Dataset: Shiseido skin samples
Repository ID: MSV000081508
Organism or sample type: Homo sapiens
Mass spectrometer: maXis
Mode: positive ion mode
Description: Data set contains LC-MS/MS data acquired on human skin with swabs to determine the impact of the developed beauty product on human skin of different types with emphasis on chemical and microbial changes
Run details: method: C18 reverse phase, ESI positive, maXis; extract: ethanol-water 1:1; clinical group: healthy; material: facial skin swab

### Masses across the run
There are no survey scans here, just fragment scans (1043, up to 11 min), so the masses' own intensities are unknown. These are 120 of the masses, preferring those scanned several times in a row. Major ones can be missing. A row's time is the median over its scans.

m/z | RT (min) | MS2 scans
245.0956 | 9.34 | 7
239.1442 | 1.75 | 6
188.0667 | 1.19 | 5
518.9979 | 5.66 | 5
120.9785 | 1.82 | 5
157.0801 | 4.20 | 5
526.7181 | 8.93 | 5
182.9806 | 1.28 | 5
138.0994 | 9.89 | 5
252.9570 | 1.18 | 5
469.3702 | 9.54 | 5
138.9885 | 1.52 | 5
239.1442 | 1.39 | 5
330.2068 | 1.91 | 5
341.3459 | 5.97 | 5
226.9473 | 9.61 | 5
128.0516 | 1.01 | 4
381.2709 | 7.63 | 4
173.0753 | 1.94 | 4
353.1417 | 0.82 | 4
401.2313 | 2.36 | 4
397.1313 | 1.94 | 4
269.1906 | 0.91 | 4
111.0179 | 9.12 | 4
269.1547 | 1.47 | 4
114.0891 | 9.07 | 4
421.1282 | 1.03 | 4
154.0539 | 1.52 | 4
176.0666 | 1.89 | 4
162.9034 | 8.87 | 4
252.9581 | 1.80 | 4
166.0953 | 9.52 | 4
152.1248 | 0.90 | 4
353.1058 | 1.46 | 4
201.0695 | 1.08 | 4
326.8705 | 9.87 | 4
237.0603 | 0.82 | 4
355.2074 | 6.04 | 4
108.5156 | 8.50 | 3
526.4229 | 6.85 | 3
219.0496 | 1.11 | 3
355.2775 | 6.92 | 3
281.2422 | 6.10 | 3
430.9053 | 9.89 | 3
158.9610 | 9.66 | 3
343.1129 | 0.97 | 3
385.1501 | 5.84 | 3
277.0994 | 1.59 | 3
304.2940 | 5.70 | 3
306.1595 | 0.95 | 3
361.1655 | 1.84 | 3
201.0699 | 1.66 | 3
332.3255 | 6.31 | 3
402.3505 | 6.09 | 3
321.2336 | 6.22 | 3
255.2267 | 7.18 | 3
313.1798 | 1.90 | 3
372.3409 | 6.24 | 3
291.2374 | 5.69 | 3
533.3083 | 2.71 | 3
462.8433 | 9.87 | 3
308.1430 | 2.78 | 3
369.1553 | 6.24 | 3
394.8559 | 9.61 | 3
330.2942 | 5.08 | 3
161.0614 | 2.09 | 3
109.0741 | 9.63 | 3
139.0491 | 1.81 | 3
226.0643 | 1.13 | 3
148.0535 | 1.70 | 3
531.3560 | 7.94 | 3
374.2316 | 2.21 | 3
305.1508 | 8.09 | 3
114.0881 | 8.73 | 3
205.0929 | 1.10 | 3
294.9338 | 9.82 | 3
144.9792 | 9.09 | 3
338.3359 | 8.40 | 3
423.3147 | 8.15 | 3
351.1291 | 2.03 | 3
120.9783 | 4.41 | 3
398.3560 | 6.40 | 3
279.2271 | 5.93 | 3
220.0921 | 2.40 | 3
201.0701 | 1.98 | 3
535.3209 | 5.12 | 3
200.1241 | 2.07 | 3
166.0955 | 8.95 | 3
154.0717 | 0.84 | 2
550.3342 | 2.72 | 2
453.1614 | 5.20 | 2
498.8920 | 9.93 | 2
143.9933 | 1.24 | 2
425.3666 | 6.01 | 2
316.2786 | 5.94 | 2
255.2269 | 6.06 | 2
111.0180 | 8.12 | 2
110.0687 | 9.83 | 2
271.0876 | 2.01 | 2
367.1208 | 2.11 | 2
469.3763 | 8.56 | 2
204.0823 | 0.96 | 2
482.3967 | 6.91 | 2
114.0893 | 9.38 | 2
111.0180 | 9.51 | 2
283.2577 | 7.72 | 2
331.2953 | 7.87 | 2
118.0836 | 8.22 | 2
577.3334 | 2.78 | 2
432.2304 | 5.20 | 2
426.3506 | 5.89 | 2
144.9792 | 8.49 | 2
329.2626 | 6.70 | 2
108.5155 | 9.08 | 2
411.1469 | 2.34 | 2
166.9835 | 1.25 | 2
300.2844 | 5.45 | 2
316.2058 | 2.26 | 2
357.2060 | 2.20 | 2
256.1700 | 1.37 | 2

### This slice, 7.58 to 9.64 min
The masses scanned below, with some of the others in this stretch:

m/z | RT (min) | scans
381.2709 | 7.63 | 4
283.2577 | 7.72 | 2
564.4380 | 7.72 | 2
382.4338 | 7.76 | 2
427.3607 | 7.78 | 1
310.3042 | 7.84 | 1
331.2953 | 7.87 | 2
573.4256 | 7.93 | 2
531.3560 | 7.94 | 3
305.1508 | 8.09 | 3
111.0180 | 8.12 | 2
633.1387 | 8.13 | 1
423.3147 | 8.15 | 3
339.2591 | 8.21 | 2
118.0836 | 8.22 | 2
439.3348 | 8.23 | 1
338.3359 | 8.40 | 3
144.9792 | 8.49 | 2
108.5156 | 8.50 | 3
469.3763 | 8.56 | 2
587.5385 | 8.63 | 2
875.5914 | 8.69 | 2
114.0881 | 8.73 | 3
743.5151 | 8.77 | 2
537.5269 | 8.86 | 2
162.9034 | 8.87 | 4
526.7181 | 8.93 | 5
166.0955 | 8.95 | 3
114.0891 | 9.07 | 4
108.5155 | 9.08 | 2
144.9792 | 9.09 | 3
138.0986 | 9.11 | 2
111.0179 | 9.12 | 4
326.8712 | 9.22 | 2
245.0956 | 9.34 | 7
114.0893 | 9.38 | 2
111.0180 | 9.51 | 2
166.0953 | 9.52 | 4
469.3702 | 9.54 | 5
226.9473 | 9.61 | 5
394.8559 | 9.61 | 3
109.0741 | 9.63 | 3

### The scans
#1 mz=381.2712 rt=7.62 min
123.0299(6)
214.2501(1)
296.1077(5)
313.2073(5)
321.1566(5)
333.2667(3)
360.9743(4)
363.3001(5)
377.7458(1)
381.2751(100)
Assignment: Precursor loses CH4S to 333.2667, C5H8 to 313.2073. No formula scored well. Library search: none.

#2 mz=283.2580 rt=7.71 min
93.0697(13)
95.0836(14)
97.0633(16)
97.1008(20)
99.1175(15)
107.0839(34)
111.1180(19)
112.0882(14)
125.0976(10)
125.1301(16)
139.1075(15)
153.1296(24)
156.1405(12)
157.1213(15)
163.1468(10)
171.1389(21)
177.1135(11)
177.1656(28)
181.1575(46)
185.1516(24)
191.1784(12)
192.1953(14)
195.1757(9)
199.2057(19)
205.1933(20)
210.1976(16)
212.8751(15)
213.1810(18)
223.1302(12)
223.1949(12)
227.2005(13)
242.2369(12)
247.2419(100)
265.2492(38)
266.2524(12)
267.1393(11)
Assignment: Precursor loses H2O to 265.2492, C3H9NO2 to 192.1953. No formula scored well. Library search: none.

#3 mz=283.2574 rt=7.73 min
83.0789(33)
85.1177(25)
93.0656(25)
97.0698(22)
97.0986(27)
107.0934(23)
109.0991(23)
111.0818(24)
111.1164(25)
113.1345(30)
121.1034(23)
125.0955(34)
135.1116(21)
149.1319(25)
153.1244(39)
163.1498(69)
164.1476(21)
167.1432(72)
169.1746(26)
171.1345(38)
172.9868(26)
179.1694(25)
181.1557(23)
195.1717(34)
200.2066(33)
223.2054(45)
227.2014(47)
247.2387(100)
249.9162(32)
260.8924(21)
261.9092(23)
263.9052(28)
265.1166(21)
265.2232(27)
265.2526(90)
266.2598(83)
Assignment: Precursor loses 2 H2O to 247.2387. No formula scored well. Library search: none.

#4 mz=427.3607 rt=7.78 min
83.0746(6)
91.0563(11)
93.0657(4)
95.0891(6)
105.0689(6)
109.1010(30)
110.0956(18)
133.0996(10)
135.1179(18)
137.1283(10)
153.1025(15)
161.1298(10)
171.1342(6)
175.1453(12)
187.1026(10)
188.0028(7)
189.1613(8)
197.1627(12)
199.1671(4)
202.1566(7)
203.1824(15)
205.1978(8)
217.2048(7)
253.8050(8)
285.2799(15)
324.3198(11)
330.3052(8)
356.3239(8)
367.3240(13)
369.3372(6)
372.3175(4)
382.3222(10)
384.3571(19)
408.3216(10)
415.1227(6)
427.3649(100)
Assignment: Precursor loses HNCO to 384.3571. By mass alone: 135.1179 C10H15+. No formula scored well. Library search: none.

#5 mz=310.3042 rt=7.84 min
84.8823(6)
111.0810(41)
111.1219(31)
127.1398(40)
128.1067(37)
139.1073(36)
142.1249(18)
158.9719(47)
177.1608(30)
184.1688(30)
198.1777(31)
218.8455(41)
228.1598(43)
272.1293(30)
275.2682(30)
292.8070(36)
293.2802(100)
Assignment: Precursor loses NH3 to 293.2802, H2O + NH3 to 275.2682. No formula scored well. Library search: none.

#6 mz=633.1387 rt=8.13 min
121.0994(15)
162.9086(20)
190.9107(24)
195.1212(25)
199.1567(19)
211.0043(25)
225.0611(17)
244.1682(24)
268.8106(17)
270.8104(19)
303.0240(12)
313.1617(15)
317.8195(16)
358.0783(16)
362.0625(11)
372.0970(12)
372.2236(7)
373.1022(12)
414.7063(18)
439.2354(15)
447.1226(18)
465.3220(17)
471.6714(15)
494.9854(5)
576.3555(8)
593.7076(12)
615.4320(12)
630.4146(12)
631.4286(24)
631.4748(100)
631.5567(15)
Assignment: Best ion formula, uncertain: C27H30NaO16+. This scan alone may not settle the call.

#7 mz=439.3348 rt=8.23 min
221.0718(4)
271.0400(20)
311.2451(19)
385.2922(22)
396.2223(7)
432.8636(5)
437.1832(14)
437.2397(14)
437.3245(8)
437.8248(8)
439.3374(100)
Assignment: The ion is C24H48NaO5+. Another ion of the same compound would help confirm this.

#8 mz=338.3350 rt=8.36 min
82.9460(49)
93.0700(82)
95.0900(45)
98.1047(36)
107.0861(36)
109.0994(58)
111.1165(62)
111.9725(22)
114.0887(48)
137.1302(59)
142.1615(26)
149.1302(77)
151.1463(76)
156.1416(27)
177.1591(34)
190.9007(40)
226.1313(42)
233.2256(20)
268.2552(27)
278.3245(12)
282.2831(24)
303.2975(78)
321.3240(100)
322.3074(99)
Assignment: Precursor loses H2O + NH3 to 303.2975. By mass alone: 111.1165 C8H15+. No formula scored well. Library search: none.

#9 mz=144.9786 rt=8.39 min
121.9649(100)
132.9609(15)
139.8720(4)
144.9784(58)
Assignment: Reads as inorganic or metal-containing ion. This scan alone may not settle the call.

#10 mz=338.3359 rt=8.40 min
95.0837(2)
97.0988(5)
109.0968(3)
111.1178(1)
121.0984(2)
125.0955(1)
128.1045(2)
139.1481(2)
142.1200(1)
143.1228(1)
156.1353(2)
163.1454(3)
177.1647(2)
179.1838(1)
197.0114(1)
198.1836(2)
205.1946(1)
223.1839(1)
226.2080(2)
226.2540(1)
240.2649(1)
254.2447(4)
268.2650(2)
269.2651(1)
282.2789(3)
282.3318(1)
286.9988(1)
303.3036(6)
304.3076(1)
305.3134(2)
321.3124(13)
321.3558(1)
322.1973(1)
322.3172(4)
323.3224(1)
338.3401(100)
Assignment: By mass alone: 111.1178 C8H15+. No formula scored well. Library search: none.

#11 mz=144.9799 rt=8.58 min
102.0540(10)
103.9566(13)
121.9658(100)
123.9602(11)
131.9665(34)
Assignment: Reads as inorganic or metal-containing ion. This scan alone may not settle the call.

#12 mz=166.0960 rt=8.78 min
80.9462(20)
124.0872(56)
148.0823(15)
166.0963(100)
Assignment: Likely formula C8H11N3O ([M+H]+, ion C8H12N3O+).
Peaks: 124.0872 = C6H10N3+ (C2H2O lost); 166.0963 = precursor

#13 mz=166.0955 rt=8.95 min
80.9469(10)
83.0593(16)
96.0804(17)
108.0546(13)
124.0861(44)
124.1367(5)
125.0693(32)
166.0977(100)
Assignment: Best ion formula, uncertain: C8H12N3O+. This scan alone may not settle the call.
Peaks: 83.0593 = C4H7N2+ (C4H5NO lost); 96.0804 = C6H10N+ (C2H2N2O lost); 108.0546 = C5H6N3+ (C3H6O lost); 124.0861 = C6H10N3+ (C2H2O lost); 125.0693 = C6H9N2O+ (C2H3N lost); 166.0977 = precursor

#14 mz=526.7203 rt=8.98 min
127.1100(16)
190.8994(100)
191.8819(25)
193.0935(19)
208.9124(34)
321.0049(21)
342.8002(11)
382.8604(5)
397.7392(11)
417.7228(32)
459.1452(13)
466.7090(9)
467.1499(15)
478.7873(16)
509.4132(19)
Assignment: Reads as inorganic or metal-containing ion. This scan alone may not settle the call.

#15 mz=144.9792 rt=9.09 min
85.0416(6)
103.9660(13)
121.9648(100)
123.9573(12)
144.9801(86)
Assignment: Reads as inorganic or metal-containing ion. This scan alone may not settle the call.

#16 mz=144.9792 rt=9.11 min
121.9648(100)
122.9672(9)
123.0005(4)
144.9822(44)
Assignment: Reads as inorganic or metal-containing ion. This scan alone may not settle the call.

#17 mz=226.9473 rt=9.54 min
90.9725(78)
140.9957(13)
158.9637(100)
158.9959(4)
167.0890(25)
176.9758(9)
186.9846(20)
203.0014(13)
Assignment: Reads as inorganic or metal-containing ion. This scan alone may not settle the call.

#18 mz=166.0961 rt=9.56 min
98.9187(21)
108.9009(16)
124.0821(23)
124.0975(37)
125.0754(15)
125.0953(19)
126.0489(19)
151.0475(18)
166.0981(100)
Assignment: Best ion formula, uncertain: C8H12N3O+. This scan alone may not settle the call.

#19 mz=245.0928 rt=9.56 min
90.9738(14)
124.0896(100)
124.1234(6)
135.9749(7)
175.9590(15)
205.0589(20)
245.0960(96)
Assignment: Ranked ion formulas (unconfirmed): C13H13N2O3+ 0.54; C11H18O4P+ 0.14. Top candidate: [M+H]+ of C13H12N2O3. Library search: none.

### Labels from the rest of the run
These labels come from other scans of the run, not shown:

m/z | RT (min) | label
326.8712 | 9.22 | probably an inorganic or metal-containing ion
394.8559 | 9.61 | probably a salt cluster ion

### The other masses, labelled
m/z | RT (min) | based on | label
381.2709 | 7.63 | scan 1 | unknown
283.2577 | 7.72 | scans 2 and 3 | unknown
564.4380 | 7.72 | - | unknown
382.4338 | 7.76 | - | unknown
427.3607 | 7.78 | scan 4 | unknown
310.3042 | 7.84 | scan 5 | unknown
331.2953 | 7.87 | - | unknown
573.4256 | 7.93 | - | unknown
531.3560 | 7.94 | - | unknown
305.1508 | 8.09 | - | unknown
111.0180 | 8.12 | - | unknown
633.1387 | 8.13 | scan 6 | tentatively C27H30NaO16+
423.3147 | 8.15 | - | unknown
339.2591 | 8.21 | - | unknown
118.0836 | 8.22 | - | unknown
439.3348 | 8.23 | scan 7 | probably C24H48NaO5+
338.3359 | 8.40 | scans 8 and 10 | unknown
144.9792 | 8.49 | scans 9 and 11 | probably an inorganic or metal-containing ion
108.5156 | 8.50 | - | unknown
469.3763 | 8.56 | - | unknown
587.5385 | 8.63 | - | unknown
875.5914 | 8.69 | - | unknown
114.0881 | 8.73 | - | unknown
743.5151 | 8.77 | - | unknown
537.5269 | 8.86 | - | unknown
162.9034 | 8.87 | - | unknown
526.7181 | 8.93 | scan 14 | probably an inorganic or metal-containing ion
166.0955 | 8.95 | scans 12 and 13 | probably C8H11N3O [M+H]+
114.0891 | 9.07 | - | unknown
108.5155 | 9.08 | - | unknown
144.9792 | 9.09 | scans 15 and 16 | probably an inorganic or metal-containing ion
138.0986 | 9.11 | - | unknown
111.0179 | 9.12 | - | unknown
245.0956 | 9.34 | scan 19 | unknown
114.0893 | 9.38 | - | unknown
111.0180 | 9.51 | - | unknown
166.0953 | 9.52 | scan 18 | tentatively C8H12N3O+
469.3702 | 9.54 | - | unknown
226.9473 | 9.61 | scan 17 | probably an inorganic or metal-containing ion
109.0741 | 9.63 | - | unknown